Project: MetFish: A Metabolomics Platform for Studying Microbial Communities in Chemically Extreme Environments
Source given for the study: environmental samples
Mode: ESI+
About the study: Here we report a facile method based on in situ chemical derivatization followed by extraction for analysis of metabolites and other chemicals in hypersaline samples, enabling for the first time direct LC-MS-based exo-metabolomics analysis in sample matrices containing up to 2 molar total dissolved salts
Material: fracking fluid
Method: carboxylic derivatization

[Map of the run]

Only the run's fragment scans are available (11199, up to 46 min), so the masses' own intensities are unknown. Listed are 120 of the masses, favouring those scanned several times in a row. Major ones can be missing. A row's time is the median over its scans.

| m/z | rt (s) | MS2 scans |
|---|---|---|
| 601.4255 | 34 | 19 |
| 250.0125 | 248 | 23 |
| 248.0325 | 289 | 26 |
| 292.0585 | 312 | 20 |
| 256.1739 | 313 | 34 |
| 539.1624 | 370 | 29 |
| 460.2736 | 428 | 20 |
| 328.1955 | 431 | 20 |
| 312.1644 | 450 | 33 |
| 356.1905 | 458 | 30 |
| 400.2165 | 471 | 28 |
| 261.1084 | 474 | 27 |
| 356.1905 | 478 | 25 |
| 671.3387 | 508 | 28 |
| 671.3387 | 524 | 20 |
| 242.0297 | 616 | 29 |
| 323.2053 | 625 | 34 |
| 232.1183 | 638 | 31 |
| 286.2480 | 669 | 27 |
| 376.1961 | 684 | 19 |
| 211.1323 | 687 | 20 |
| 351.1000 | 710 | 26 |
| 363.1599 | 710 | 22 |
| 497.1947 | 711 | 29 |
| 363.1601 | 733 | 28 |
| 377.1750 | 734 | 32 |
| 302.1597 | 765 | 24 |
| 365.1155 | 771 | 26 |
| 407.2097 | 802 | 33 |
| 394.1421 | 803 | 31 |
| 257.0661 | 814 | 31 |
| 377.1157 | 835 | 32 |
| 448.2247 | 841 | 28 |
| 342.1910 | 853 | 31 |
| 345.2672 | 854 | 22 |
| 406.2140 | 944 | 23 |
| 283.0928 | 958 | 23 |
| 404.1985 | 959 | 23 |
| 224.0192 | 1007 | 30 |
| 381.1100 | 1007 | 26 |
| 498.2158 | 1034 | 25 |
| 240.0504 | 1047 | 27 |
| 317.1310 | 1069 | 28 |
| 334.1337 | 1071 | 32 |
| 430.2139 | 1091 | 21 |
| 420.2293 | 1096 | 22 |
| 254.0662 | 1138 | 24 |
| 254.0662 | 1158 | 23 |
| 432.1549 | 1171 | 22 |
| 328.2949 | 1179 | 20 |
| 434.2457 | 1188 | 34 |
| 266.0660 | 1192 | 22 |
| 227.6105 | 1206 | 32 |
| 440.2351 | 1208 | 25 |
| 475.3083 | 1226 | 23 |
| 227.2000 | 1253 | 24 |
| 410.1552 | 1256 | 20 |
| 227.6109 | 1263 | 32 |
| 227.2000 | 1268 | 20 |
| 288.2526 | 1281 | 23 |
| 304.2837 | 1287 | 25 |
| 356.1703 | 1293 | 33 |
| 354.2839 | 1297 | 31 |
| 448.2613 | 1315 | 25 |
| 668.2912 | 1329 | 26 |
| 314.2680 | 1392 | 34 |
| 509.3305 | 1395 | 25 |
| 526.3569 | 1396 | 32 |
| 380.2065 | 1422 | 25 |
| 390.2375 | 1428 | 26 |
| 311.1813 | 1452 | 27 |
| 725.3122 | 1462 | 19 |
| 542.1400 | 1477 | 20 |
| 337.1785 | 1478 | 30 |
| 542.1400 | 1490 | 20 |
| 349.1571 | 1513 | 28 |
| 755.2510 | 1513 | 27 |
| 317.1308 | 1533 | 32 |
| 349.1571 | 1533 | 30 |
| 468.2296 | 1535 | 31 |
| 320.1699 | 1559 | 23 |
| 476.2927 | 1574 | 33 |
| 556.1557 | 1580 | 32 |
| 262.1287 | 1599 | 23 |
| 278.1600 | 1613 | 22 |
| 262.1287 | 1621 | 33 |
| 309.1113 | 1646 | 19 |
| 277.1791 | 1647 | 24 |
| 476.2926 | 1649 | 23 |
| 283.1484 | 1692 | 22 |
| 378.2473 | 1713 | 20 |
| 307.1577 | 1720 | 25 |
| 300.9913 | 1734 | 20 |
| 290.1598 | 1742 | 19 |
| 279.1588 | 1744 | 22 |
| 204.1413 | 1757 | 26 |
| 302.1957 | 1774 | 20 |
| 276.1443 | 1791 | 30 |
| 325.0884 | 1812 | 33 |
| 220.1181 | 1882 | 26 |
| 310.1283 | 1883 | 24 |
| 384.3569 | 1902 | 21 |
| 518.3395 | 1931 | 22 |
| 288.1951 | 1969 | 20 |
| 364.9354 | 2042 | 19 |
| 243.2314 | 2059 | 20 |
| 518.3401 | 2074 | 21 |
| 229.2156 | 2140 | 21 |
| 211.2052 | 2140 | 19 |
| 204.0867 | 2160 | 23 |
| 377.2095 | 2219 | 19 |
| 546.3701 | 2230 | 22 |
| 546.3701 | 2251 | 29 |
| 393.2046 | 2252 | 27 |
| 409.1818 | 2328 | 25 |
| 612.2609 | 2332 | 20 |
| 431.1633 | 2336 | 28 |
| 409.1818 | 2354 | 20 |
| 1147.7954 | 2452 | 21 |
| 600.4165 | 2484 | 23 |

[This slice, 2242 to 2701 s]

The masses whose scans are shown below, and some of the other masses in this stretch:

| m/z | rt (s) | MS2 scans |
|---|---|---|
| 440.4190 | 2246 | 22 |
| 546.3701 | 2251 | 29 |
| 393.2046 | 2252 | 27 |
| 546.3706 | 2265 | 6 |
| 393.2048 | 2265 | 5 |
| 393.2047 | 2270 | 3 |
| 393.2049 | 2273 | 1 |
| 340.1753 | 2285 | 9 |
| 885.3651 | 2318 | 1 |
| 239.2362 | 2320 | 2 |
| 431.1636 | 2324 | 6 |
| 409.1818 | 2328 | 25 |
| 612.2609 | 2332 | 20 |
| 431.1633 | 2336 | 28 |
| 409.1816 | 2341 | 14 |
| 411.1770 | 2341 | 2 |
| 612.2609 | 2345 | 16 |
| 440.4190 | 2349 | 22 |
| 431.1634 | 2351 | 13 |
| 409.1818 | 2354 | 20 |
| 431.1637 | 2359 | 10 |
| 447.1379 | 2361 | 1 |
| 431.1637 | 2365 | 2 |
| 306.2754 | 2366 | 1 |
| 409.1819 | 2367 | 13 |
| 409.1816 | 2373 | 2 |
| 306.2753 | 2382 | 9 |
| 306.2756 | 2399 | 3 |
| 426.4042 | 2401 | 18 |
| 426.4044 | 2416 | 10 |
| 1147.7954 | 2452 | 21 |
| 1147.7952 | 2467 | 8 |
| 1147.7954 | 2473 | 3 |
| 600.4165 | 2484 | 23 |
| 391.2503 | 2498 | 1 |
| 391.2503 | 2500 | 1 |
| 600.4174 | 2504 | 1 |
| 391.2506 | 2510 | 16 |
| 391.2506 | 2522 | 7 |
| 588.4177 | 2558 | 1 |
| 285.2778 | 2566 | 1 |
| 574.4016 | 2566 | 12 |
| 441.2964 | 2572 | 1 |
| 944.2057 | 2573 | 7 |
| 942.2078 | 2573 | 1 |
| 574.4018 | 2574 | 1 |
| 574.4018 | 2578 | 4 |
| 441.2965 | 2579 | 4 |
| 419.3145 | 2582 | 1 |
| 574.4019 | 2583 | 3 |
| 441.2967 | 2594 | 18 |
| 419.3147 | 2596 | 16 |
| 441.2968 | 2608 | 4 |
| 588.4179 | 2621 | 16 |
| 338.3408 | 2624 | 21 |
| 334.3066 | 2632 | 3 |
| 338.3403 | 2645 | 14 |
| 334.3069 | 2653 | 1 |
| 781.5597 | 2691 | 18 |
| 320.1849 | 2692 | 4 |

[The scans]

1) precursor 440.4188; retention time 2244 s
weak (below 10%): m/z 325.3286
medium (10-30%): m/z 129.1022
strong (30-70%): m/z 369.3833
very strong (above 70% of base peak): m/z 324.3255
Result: Formula candidates: C26H54N3O2+, score 0.69. Top candidate: [M+H]+ of C26H53N3O2. Assuming C26H54N3O2+: assigned product ions: 369.3833 C23H49N2O+, 324.3255 C21H42NO+, 129.1022 C6H13N2O+.

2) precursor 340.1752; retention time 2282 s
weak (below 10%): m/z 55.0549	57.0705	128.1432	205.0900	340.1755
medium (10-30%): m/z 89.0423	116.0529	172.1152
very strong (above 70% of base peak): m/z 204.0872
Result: Formula candidates: C18H30NOS2+, score 0.60; C17H26NO6+, score 0.27. Top candidate: [M+H]+ of C18H29NOS2. Assuming C18H30NOS2+: assigned ions: 204.0872 C9H18NS2+, 172.1152 C9H18NS+, 128.1432 C8H18N+, 116.0529 C5H10NS+, 89.0423 C4H9S+, 57.0705 C4H9+, 55.0549 C4H7+.

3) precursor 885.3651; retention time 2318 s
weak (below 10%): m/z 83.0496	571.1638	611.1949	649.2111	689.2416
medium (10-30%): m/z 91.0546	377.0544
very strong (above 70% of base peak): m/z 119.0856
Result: [M+H]+ of C53H58O8P2; a weak lead is CC(C)(c1ccccc1)c1ccc(OP2(=O)OCC3(CO2)COP(=O)(Oc2ccc(C(C)(C)c4ccccc4)cc2C(C)(C)c2ccccc2)OC3)c(C(C)(C)c2ccccc2)c1 or something close to it.
Chance of each structure for C53H58O8P2 [M+H]+: CC(C)(c1ccccc1)c1ccc(OP2(=O)OCC3(CO2)COP(=O)(Oc2ccc(C(C)(C)c4ccccc4)cc2C(C)(C)c2ccccc2)OC3)c(C(C)(C)c2ccccc2)c1: 0.35; something else: 0.65
Assigned peaks: m/z 689.2416 C38H43O8P2+; m/z 611.1949 C32H37O8P2+; m/z 571.1638 C29H33O8P2+; m/z 377.0544 C14H19O8P2+; m/z 119.0856 C9H11+; m/z 91.0546 C7H7+; m/z 83.0496 C5H7O+

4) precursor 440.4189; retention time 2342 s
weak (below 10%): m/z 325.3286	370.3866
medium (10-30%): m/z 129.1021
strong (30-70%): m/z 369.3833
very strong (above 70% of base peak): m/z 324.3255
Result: Formula candidates: C26H54N3O2+, score 0.72. Top candidate: [M+H]+ of C26H53N3O2. Assuming C26H54N3O2+: assigned product ions: 369.3833 C23H49N2O+, 324.3255 C21H42NO+, 129.1021 C6H13N2O+.

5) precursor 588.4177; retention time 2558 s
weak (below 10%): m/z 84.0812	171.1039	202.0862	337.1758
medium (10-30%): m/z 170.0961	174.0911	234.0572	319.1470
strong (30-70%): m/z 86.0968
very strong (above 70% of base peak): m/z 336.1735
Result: C34H58N3O3S+; most likely C34H57N3O3S as [M+H]+. No structure assigned. Likely class: Naphthalenes.
Chance of each structure for C34H57N3O3S [M+H]+: CCCCCCCCCCCCCCCCC(=O)NCCCCCNS(=O)(=O)c1cccc2c(N(C)C)cccc12 (in silico): 0.22; something else: 0.78
Assigned peaks: m/z 336.1735 C17H26N3O2S+; m/z 234.0572 C12H12NO2S+; m/z 202.0862 C12H12NO2+; m/z 174.0911 C11H12NO+; m/z 170.0961 C12H12N+; m/z 86.0968 C5H12N+; m/z 84.0812 C5H10N+

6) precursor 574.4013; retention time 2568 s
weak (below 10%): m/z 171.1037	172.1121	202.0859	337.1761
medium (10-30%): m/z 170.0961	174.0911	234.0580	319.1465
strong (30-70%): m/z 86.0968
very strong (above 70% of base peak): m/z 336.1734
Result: C33H56N3O3S+; most likely C33H55N3O3S as [M+H]+. No structure assigned. Likely class: Naphthalenes.
Chance of each structure for C33H55N3O3S [M+H]+: CCCCCCCCCCCCCCCC(=O)NCCCCCNS(=O)(=O)c1cccc2c(N(C)C)cccc12 (in silico): 0.22; something else: 0.78
Assigned peaks: m/z 336.1734 C17H26N3O2S+; m/z 319.1465 C17H23N2O2S+; m/z 234.0580 C12H12NO2S+; m/z 202.0859 C12H12NO2+; m/z 174.0911 C11H12NO+; m/z 172.1121 C12H14N+; m/z 170.0961 C12H12N+; m/z 86.0968 C5H12N+

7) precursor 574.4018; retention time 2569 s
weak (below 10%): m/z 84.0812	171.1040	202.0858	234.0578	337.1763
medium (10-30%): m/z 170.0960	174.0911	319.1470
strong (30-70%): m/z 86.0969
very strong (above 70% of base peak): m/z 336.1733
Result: C33H56N3O3S+; most likely C33H55N3O3S as [M+H]+. No structure assigned.
Chance of each structure for C33H55N3O3S [M+H]+: CCCCCCCCCCCCCCCC(=O)NCCCCCNS(=O)(=O)c1cccc2c(N(C)C)cccc12 (in silico): 0.22; something else: 0.78
Assigned peaks: m/z 336.1733 C17H26N3O2S+; m/z 319.1470 C17H23N2O2S+; m/z 234.0578 C12H12NO2S+; m/z 202.0858 C12H12NO2+; m/z 174.0911 C11H12NO+; m/z 170.0960 C12H12N+; m/z 86.0969 C5H12N+; m/z 84.0812 C5H10N+

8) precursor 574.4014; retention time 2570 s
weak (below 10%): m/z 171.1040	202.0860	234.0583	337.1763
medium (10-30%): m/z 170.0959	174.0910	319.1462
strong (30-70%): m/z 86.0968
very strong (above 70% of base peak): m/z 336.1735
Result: C33H56N3O3S+; most likely C33H55N3O3S as [M+H]+. No structure assigned.
Chance of each structure for C33H55N3O3S [M+H]+: CCCCCCCCCCCCCCCC(=O)NCCCCCNS(=O)(=O)c1cccc2c(N(C)C)cccc12 (in silico): 0.22; something else: 0.78
Assigned peaks: m/z 336.1735 C17H26N3O2S+; m/z 319.1462 C17H23N2O2S+; m/z 234.0583 C12H12NO2S+; m/z 202.0860 C12H12NO2+; m/z 174.0910 C11H12NO+; m/z 170.0959 C12H12N+; m/z 86.0968 C5H12N+

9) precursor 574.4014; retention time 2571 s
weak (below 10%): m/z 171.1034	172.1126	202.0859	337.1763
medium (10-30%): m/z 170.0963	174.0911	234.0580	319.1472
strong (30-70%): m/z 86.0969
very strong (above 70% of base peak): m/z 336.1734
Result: C33H56N3O3S+; most likely C33H55N3O3S as [M+H]+. No structure assigned.
Chance of each structure for C33H55N3O3S [M+H]+: CCCCCCCCCCCCCCCC(=O)NCCCCCNS(=O)(=O)c1cccc2c(N(C)C)cccc12 (in silico): 0.22; something else: 0.78
Assigned peaks: m/z 336.1734 C17H26N3O2S+; m/z 319.1472 C17H23N2O2S+; m/z 234.0580 C12H12NO2S+; m/z 202.0859 C12H12NO2+; m/z 174.0911 C11H12NO+; m/z 172.1126 C12H14N+; m/z 170.0963 C12H12N+; m/z 86.0969 C5H12N+

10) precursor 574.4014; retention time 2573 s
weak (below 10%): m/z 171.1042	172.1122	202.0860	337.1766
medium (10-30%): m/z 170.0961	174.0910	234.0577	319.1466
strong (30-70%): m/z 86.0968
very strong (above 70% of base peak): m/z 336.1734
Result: C33H56N3O3S+; most likely C33H55N3O3S as [M+H]+. No structure assigned.
Chance of each structure for C33H55N3O3S [M+H]+: CCCCCCCCCCCCCCCC(=O)NCCCCCNS(=O)(=O)c1cccc2c(N(C)C)cccc12 (in silico): 0.22; something else: 0.78
Assigned peaks: m/z 336.1734 C17H26N3O2S+; m/z 319.1466 C17H23N2O2S+; m/z 234.0577 C12H12NO2S+; m/z 202.0860 C12H12NO2+; m/z 174.0910 C11H12NO+; m/z 172.1122 C12H14N+; m/z 170.0961 C12H12N+; m/z 86.0968 C5H12N+

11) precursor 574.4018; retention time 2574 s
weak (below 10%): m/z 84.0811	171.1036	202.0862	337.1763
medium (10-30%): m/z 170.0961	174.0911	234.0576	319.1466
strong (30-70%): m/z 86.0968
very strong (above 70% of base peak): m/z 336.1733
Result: C33H56N3O3S+; most likely C33H55N3O3S as [M+H]+. No structure assigned.
Chance of each structure for C33H55N3O3S [M+H]+: CCCCCCCCCCCCCCCC(=O)NCCCCCNS(=O)(=O)c1cccc2c(N(C)C)cccc12 (in silico): 0.22; something else: 0.78
Assigned peaks: m/z 336.1733 C17H26N3O2S+; m/z 319.1466 C17H23N2O2S+; m/z 234.0576 C12H12NO2S+; m/z 202.0862 C12H12NO2+; m/z 174.0911 C11H12NO+; m/z 170.0961 C12H12N+; m/z 86.0968 C5H12N+; m/z 84.0811 C5H10N+

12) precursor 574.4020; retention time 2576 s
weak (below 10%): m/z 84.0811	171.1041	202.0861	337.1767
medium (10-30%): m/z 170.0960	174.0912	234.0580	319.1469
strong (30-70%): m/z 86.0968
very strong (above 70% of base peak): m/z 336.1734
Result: C33H56N3O3S+; most likely C33H55N3O3S as [M+H]+. No structure assigned. Likely class: Naphthalenes.
Chance of each structure for C33H55N3O3S [M+H]+: CCCCCCCCCCCCCCCC(=O)NCCCCCNS(=O)(=O)c1cccc2c(N(C)C)cccc12 (in silico): 0.22; something else: 0.78
Assigned peaks: m/z 336.1734 C17H26N3O2S+; m/z 319.1469 C17H23N2O2S+; m/z 234.0580 C12H12NO2S+; m/z 202.0861 C12H12NO2+; m/z 174.0912 C11H12NO+; m/z 170.0960 C12H12N+; m/z 86.0968 C5H12N+; m/z 84.0811 C5H10N+

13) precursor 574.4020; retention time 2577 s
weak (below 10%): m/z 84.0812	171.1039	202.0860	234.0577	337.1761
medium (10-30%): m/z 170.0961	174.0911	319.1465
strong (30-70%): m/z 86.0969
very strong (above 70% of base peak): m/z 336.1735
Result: C33H56N3O3S+; most likely C33H55N3O3S as [M+H]+. No structure assigned. Likely class: Naphthalenes.
Chance of each structure for C33H55N3O3S [M+H]+: CCCCCCCCCCCCCCCC(=O)NCCCCCNS(=O)(=O)c1cccc2c(N(C)C)cccc12 (in silico): 0.22; something else: 0.78
Assigned peaks: m/z 336.1735 C17H26N3O2S+; m/z 319.1465 C17H23N2O2S+; m/z 234.0577 C12H12NO2S+; m/z 202.0860 C12H12NO2+; m/z 174.0911 C11H12NO+; m/z 170.0961 C12H12N+; m/z 86.0969 C5H12N+; m/z 84.0812 C5H10N+

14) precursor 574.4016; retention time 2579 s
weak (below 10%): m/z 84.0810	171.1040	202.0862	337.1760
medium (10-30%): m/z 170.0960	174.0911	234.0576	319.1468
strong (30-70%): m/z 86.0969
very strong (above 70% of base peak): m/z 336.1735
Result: C33H56N3O3S+; most likely C33H55N3O3S as [M+H]+. No structure assigned.
Chance of each structure for C33H55N3O3S [M+H]+: CCCCCCCCCCCCCCCC(=O)NCCCCCNS(=O)(=O)c1cccc2c(N(C)C)cccc12 (in silico): 0.22; something else: 0.78
Assigned peaks: m/z 336.1735 C17H26N3O2S+; m/z 319.1468 C17H23N2O2S+; m/z 234.0576 C12H12NO2S+; m/z 202.0862 C12H12NO2+; m/z 174.0911 C11H12NO+; m/z 170.0960 C12H12N+; m/z 86.0969 C5H12N+; m/z 84.0810 C5H10N+

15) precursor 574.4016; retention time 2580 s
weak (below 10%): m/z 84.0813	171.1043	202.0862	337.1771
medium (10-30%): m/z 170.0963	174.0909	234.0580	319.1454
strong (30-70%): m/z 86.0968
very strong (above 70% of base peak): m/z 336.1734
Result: C33H56N3O3S+; most likely C33H55N3O3S as [M+H]+. No structure assigned.
Chance of each structure for C33H55N3O3S [M+H]+: CCCCCCCCCCCCCCCC(=O)NCCCCCNS(=O)(=O)c1cccc2c(N(C)C)cccc12 (in silico): 0.22; something else: 0.78
Assigned peaks: m/z 336.1734 C17H26N3O2S+; m/z 234.0580 C12H12NO2S+; m/z 202.0862 C12H12NO2+; m/z 174.0909 C11H12NO+; m/z 170.0963 C12H12N+; m/z 86.0968 C5H12N+; m/z 84.0813 C5H10N+

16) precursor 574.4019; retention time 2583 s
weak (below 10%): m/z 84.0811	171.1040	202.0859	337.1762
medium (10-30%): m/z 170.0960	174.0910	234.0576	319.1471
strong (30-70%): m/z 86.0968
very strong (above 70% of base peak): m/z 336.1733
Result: C33H56N3O3S+; most likely C33H55N3O3S as [M+H]+. No structure assigned.
Chance of each structure for C33H55N3O3S [M+H]+: CCCCCCCCCCCCCCCC(=O)NCCCCCNS(=O)(=O)c1cccc2c(N(C)C)cccc12 (in silico): 0.22; something else: 0.78
Assigned peaks: m/z 336.1733 C17H26N3O2S+; m/z 319.1471 C17H23N2O2S+; m/z 234.0576 C12H12NO2S+; m/z 202.0859 C12H12NO2+; m/z 174.0910 C11H12NO+; m/z 170.0960 C12H12N+; m/z 86.0968 C5H12N+; m/z 84.0811 C5H10N+

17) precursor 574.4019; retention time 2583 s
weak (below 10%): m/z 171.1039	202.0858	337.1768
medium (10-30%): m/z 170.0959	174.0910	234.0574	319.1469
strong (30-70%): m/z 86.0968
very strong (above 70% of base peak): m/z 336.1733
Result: C33H56N3O3S+; most likely C33H55N3O3S as [M+H]+. No structure assigned.
Chance of each structure for C33H55N3O3S [M+H]+: CCCCCCCCCCCCCCCC(=O)NCCCCCNS(=O)(=O)c1cccc2c(N(C)C)cccc12 (in silico): 0.22; something else: 0.78
Assigned peaks: m/z 336.1733 C17H26N3O2S+; m/z 319.1469 C17H23N2O2S+; m/z 234.0574 C12H12NO2S+; m/z 202.0858 C12H12NO2+; m/z 174.0910 C11H12NO+; m/z 170.0959 C12H12N+; m/z 86.0968 C5H12N+

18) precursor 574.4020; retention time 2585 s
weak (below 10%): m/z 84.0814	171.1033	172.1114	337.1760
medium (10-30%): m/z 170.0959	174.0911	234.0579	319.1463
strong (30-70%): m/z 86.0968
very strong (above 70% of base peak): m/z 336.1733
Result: C33H56N3O3S+; most likely C33H55N3O3S as [M+H]+. No structure assigned.
Chance of each structure for C33H55N3O3S [M+H]+: CCCCCCCCCCCCCCCC(=O)NCCCCCNS(=O)(=O)c1cccc2c(N(C)C)cccc12 (in silico): 0.22; something else: 0.78
Assigned peaks: m/z 336.1733 C17H26N3O2S+; m/z 319.1463 C17H23N2O2S+; m/z 234.0579 C12H12NO2S+; m/z 174.0911 C11H12NO+; m/z 172.1114 C12H14N+; m/z 170.0959 C12H12N+; m/z 86.0968 C5H12N+; m/z 84.0814 C5H10N+

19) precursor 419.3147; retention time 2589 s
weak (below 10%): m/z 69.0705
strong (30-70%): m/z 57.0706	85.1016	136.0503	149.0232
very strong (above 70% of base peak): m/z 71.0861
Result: Composition C26H43O4+; not identified further.
Assigned peaks: m/z 149.0232 C8H5O3+; m/z 85.1016 C6H13+; m/z 71.0861 C5H11+; m/z 69.0705 C5H9+; m/z 57.0706 C4H9+

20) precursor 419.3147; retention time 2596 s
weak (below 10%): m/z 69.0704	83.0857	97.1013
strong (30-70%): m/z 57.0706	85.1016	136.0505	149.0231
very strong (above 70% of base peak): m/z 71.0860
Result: Composition C26H43O4+; not identified further.
Assigned peaks: m/z 149.0231 C8H5O3+; m/z 97.1013 C7H13+; m/z 85.1016 C6H13+; m/z 83.0857 C6H11+; m/z 71.0860 C5H11+; m/z 69.0704 C5H9+; m/z 57.0706 C4H9+

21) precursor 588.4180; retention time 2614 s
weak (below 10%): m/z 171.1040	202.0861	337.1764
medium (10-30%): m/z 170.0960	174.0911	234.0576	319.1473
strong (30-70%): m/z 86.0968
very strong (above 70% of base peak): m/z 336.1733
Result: C34H58N3O3S+; most likely C34H57N3O3S as [M+H]+. No structure assigned.
Chance of each structure for C34H57N3O3S [M+H]+: CCCCCCCCCCCCCCCCC(=O)NCCCCCNS(=O)(=O)c1cccc2c(N(C)C)cccc12 (in silico): 0.22; something else: 0.78
Assigned peaks: m/z 336.1733 C17H26N3O2S+; m/z 234.0576 C12H12NO2S+; m/z 202.0861 C12H12NO2+; m/z 174.0911 C11H12NO+; m/z 170.0960 C12H12N+; m/z 86.0968 C5H12N+

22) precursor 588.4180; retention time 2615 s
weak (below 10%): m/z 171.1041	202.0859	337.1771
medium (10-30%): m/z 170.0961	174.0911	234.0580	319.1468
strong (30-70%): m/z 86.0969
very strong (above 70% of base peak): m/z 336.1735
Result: C34H58N3O3S+; most likely C34H57N3O3S as [M+H]+. No structure assigned.
Chance of each structure for C34H57N3O3S [M+H]+: CCCCCCCCCCCCCCCCC(=O)NCCCCCNS(=O)(=O)c1cccc2c(N(C)C)cccc12 (in silico): 0.22; something else: 0.78
Assigned peaks: m/z 336.1735 C17H26N3O2S+; m/z 234.0580 C12H12NO2S+; m/z 202.0859 C12H12NO2+; m/z 174.0911 C11H12NO+; m/z 170.0961 C12H12N+; m/z 86.0969 C5H12N+

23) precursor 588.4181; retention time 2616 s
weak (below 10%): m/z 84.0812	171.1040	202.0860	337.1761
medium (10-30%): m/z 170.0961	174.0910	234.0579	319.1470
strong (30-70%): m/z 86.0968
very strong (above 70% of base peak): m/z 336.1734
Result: C34H58N3O3S+; most likely C34H57N3O3S as [M+H]+. No structure assigned.
Chance of each structure for C34H57N3O3S [M+H]+: CCCCCCCCCCCCCCCCC(=O)NCCCCCNS(=O)(=O)c1cccc2c(N(C)C)cccc12 (in silico): 0.22; something else: 0.78
Assigned peaks: m/z 336.1734 C17H26N3O2S+; m/z 234.0579 C12H12NO2S+; m/z 202.0860 C12H12NO2+; m/z 174.0910 C11H12NO+; m/z 170.0961 C12H12N+; m/z 86.0968 C5H12N+; m/z 84.0812 C5H10N+

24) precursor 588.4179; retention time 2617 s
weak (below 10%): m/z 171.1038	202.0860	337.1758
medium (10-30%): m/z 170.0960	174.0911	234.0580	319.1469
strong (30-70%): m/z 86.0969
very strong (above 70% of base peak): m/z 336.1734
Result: C34H58N3O3S+; most likely C34H57N3O3S as [M+H]+. No structure assigned. Likely class: Naphthalenes.
Chance of each structure for C34H57N3O3S [M+H]+: CCCCCCCCCCCCCCCCC(=O)NCCCCCNS(=O)(=O)c1cccc2c(N(C)C)cccc12 (in silico): 0.22; something else: 0.78
Assigned peaks: m/z 336.1734 C17H26N3O2S+; m/z 234.0580 C12H12NO2S+; m/z 202.0860 C12H12NO2+; m/z 174.0911 C11H12NO+; m/z 170.0960 C12H12N+; m/z 86.0969 C5H12N+

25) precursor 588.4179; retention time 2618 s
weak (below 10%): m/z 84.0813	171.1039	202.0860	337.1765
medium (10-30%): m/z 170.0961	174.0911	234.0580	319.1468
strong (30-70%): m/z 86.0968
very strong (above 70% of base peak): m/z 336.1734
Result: C34H58N3O3S+; most likely C34H57N3O3S as [M+H]+. No structure assigned. Likely class: Naphthalenes.
Chance of each structure for C34H57N3O3S [M+H]+: CCCCCCCCCCCCCCCCC(=O)NCCCCCNS(=O)(=O)c1cccc2c(N(C)C)cccc12 (in silico): 0.22; something else: 0.78
Assigned peaks: m/z 336.1734 C17H26N3O2S+; m/z 234.0580 C12H12NO2S+; m/z 202.0860 C12H12NO2+; m/z 174.0911 C11H12NO+; m/z 170.0961 C12H12N+; m/z 86.0968 C5H12N+; m/z 84.0813 C5H10N+

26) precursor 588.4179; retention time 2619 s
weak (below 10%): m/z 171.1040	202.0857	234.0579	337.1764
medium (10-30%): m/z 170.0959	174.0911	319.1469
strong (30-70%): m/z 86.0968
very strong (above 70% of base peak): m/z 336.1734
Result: C34H58N3O3S+; most likely C34H57N3O3S as [M+H]+. No structure assigned.
Chance of each structure for C34H57N3O3S [M+H]+: CCCCCCCCCCCCCCCCC(=O)NCCCCCNS(=O)(=O)c1cccc2c(N(C)C)cccc12 (in silico): 0.22; something else: 0.78
Assigned peaks: m/z 336.1734 C17H26N3O2S+; m/z 234.0579 C12H12NO2S+; m/z 202.0857 C12H12NO2+; m/z 174.0911 C11H12NO+; m/z 170.0959 C12H12N+; m/z 86.0968 C5H12N+

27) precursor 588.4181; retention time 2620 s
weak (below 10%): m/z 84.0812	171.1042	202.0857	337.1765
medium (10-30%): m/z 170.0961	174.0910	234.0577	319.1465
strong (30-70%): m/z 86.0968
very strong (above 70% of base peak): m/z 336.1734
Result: C34H58N3O3S+; most likely C34H57N3O3S as [M+H]+. No structure assigned.
Chance of each structure for C34H57N3O3S [M+H]+: CCCCCCCCCCCCCCCCC(=O)NCCCCCNS(=O)(=O)c1cccc2c(N(C)C)cccc12 (in silico): 0.22; something else: 0.78
Assigned peaks: m/z 336.1734 C17H26N3O2S+; m/z 319.1465 C17H23N2O2S+; m/z 234.0577 C12H12NO2S+; m/z 202.0857 C12H12NO2+; m/z 174.0910 C11H12NO+; m/z 170.0961 C12H12N+; m/z 86.0968 C5H12N+; m/z 84.0812 C5H10N+

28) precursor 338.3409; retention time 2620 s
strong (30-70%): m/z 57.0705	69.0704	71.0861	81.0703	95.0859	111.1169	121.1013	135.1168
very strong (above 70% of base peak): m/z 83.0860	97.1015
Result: C22H43NO, seen as [M+H]+: FA 22:1 amide.
Assigned peaks: m/z 135.1168 C10H15+; m/z 121.1013 C9H13+; m/z 111.1169 C8H15+; m/z 97.1015 C7H13+; m/z 95.0859 C7H11+; m/z 83.0860 C6H11+; m/z 81.0703 C6H9+; m/z 71.0861 C5H11+; m/z 69.0704 C5H9+; m/z 57.0705 C4H9+

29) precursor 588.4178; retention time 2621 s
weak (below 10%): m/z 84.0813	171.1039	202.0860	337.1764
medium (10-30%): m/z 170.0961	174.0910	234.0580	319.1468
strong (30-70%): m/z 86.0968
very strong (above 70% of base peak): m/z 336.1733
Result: C34H58N3O3S+; most likely C34H57N3O3S as [M+H]+. No structure assigned.
Chance of each structure for C34H57N3O3S [M+H]+: CCCCCCCCCCCCCCCCC(=O)NCCCCCNS(=O)(=O)c1cccc2c(N(C)C)cccc12 (in silico): 0.22; something else: 0.78
Assigned peaks: m/z 336.1733 C17H26N3O2S+; m/z 234.0580 C12H12NO2S+; m/z 202.0860 C12H12NO2+; m/z 174.0910 C11H12NO+; m/z 170.0961 C12H12N+; m/z 86.0968 C5H12N+; m/z 84.0813 C5H10N+

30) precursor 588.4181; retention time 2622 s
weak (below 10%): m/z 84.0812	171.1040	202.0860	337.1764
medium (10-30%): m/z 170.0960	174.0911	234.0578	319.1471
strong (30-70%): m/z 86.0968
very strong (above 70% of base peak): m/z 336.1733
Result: C34H58N3O3S+; most likely C34H57N3O3S as [M+H]+. No structure assigned.
Chance of each structure for C34H57N3O3S [M+H]+: CCCCCCCCCCCCCCCCC(=O)NCCCCCNS(=O)(=O)c1cccc2c(N(C)C)cccc12 (in silico): 0.22; something else: 0.78
Assigned peaks: m/z 336.1733 C17H26N3O2S+; m/z 234.0578 C12H12NO2S+; m/z 202.0860 C12H12NO2+; m/z 174.0911 C11H12NO+; m/z 170.0960 C12H12N+; m/z 86.0968 C5H12N+; m/z 84.0812 C5H10N+

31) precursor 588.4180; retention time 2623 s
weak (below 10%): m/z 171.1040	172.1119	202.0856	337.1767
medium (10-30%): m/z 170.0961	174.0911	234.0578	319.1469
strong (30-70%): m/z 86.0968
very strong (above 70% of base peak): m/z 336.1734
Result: C34H58N3O3S+; most likely C34H57N3O3S as [M+H]+. No structure assigned.
Chance of each structure for C34H57N3O3S [M+H]+: CCCCCCCCCCCCCCCCC(=O)NCCCCCNS(=O)(=O)c1cccc2c(N(C)C)cccc12 (in silico): 0.22; something else: 0.78
Assigned peaks: m/z 336.1734 C17H26N3O2S+; m/z 234.0578 C12H12NO2S+; m/z 202.0856 C12H12NO2+; m/z 174.0911 C11H12NO+; m/z 172.1119 C12H14N+; m/z 170.0961 C12H12N+; m/z 86.0968 C5H12N+

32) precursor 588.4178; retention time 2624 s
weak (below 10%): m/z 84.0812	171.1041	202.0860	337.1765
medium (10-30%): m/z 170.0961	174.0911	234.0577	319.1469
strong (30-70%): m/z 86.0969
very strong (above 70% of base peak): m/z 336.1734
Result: C34H58N3O3S+; most likely C34H57N3O3S as [M+H]+. No structure assigned.
Chance of each structure for C34H57N3O3S [M+H]+: CCCCCCCCCCCCCCCCC(=O)NCCCCCNS(=O)(=O)c1cccc2c(N(C)C)cccc12 (in silico): 0.22; something else: 0.78
Assigned peaks: m/z 336.1734 C17H26N3O2S+; m/z 234.0577 C12H12NO2S+; m/z 202.0860 C12H12NO2+; m/z 174.0911 C11H12NO+; m/z 170.0961 C12H12N+; m/z 86.0969 C5H12N+; m/z 84.0812 C5H10N+

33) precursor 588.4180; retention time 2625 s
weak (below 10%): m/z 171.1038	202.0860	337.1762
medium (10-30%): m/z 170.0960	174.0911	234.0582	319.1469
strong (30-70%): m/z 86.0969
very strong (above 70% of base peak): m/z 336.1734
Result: C34H58N3O3S+; most likely C34H57N3O3S as [M+H]+. No structure assigned.
Chance of each structure for C34H57N3O3S [M+H]+: CCCCCCCCCCCCCCCCC(=O)NCCCCCNS(=O)(=O)c1cccc2c(N(C)C)cccc12 (in silico): 0.22; something else: 0.78
Assigned peaks: m/z 336.1734 C17H26N3O2S+; m/z 234.0582 C12H12NO2S+; m/z 202.0860 C12H12NO2+; m/z 174.0911 C11H12NO+; m/z 170.0960 C12H12N+; m/z 86.0969 C5H12N+

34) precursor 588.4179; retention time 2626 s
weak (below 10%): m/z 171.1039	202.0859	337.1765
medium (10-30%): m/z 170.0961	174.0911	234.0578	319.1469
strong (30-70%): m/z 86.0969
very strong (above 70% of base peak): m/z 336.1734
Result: C34H58N3O3S+; most likely C34H57N3O3S as [M+H]+. No structure assigned. Likely class: Naphthalenes.
Chance of each structure for C34H57N3O3S [M+H]+: CCCCCCCCCCCCCCCCC(=O)NCCCCCNS(=O)(=O)c1cccc2c(N(C)C)cccc12 (in silico): 0.22; something else: 0.78
Assigned peaks: m/z 336.1734 C17H26N3O2S+; m/z 234.0578 C12H12NO2S+; m/z 202.0859 C12H12NO2+; m/z 174.0911 C11H12NO+; m/z 170.0961 C12H12N+; m/z 86.0969 C5H12N+

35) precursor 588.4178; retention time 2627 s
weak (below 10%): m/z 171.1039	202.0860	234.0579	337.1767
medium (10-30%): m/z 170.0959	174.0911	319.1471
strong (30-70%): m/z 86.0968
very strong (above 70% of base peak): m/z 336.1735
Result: C34H58N3O3S+; most likely C34H57N3O3S as [M+H]+. No structure assigned.
Chance of each structure for C34H57N3O3S [M+H]+: CCCCCCCCCCCCCCCCC(=O)NCCCCCNS(=O)(=O)c1cccc2c(N(C)C)cccc12 (in silico): 0.22; something else: 0.78
Assigned peaks: m/z 336.1735 C17H26N3O2S+; m/z 234.0579 C12H12NO2S+; m/z 202.0860 C12H12NO2+; m/z 174.0911 C11H12NO+; m/z 170.0959 C12H12N+; m/z 86.0968 C5H12N+

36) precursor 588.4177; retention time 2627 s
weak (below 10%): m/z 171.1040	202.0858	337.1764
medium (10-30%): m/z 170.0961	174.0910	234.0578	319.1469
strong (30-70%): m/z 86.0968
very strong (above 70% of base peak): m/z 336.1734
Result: C34H58N3O3S+; most likely C34H57N3O3S as [M+H]+. No structure assigned.
Chance of each structure for C34H57N3O3S [M+H]+: CCCCCCCCCCCCCCCCC(=O)NCCCCCNS(=O)(=O)c1cccc2c(N(C)C)cccc12 (in silico): 0.22; something else: 0.78
Assigned peaks: m/z 336.1734 C17H26N3O2S+; m/z 234.0578 C12H12NO2S+; m/z 202.0858 C12H12NO2+; m/z 174.0910 C11H12NO+; m/z 170.0961 C12H12N+; m/z 86.0968 C5H12N+

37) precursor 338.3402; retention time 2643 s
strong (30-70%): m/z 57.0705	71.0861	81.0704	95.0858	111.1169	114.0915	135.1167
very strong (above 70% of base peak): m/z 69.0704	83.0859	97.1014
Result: C22H43NO, seen as [M+H]+: FA 22:1 amide.
Assigned peaks: m/z 135.1167 C10H15+; m/z 114.0915 C6H12NO+; m/z 111.1169 C8H15+; m/z 97.1014 C7H13+; m/z 95.0858 C7H11+; m/z 83.0859 C6H11+; m/z 81.0704 C6H9+; m/z 71.0861 C5H11+; m/z 69.0704 C5H9+; m/z 57.0705 C4H9+

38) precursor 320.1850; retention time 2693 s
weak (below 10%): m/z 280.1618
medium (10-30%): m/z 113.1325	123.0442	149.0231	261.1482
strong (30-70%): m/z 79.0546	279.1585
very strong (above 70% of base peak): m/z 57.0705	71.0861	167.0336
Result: Composition C18H26NO4+; not identified further.
Assigned peaks: m/z 279.1585 C16H23O4+; m/z 261.1482 C16H21O3+; m/z 167.0336 C8H7O4+; m/z 149.0231 C8H5O3+; m/z 123.0442 C7H7O2+; m/z 113.1325 C8H17+; m/z 79.0546 C6H7+; m/z 71.0861 C5H11+; m/z 57.0705 C4H9+

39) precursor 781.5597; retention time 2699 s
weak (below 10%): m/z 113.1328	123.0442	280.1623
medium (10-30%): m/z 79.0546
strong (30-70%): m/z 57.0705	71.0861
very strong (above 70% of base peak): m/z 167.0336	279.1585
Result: Composition C48H77O8+; not identified further.
Assigned peaks: m/z 279.1585 C16H23O4+; m/z 167.0336 C8H7O4+; m/z 123.0442 C7H7O2+; m/z 113.1328 C8H17+; m/z 79.0546 C6H7+; m/z 71.0861 C5H11+; m/z 57.0705 C4H9+

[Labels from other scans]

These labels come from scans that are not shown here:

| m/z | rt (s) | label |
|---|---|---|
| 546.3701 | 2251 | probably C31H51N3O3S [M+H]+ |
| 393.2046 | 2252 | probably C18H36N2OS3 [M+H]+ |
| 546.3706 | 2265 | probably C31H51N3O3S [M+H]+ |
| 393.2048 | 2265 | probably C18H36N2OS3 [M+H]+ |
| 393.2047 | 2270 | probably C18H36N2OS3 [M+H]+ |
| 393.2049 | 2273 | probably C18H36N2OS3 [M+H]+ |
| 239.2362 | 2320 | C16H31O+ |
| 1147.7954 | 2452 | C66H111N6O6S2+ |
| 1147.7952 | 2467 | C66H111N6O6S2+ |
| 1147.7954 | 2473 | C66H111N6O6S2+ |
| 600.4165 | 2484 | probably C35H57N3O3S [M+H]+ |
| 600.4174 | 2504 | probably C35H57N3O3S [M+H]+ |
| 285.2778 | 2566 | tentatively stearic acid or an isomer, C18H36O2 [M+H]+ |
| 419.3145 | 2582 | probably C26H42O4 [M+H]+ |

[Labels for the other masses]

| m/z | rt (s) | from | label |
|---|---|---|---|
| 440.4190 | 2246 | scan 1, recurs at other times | unknown (perhaps background, or a peak's tail) |
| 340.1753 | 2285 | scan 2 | unknown |
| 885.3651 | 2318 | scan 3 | tentatively CC(C)(c1ccccc1)c1ccc(OP2(=O)OCC3(CO2)COP(=O)(Oc2ccc(C(C)(C)c4ccccc4)cc2C(C)(C)c2ccccc2)OC3)c(C(C)(C)c2ccccc2)c1 or an isomer, C53H58O8P2 [M+H]+, usually a lab contaminant |
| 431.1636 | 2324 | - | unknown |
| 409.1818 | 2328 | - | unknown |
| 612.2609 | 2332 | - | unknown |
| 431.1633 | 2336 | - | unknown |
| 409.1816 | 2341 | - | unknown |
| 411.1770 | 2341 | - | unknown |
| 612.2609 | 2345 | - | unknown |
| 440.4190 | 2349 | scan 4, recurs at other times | unknown (perhaps background, or a peak's tail) |
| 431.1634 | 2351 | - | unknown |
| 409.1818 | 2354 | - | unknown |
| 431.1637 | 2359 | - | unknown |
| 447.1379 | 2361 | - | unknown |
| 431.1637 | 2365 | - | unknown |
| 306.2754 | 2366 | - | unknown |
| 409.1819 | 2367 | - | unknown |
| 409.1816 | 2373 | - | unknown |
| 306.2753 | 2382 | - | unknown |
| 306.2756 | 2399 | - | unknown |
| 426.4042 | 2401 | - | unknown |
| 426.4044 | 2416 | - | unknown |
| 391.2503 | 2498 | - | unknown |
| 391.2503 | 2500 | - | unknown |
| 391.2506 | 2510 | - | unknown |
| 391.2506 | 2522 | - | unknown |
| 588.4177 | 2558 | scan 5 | probably C34H57N3O3S [M+H]+ |
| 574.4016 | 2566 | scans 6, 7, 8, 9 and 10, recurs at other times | probably C33H55N3O3S [M+H]+ (perhaps background, or a peak's tail) |
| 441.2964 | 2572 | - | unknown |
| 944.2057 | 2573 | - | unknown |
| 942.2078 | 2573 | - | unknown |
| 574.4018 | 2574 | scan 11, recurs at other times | probably C33H55N3O3S [M+H]+ (perhaps background, or a peak's tail) |
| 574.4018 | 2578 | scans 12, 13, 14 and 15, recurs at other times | probably C33H55N3O3S [M+H]+ (perhaps background, or a peak's tail) |
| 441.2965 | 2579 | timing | probably [M+Na]+ of the molecule that gives 419.3145 (C26H42O4) |
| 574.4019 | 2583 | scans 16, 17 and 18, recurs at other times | probably C33H55N3O3S [M+H]+ (perhaps background, or a peak's tail) |
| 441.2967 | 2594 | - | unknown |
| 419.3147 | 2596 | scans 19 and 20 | C26H43O4+ |
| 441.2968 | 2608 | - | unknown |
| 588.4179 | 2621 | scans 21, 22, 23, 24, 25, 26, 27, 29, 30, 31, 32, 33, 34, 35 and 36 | probably C34H57N3O3S [M+H]+ |
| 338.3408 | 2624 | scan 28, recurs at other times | putatively FA 22:1 amide, C22H43NO [M+H]+, usually a lab contaminant (perhaps background, or a peak's tail) |
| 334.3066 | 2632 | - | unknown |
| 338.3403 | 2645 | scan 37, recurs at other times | putatively FA 22:1 amide, C22H43NO [M+H]+, usually a lab contaminant (perhaps background, or a peak's tail) |
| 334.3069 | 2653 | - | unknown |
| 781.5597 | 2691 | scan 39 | C48H77O8+ |
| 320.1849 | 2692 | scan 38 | C18H26NO4+ |

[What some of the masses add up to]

- At 2582 s, 2 masses probably come from one molecule, C26H42O4: 419.3145 [M+H]+ and 441.2965 [M+Na]+.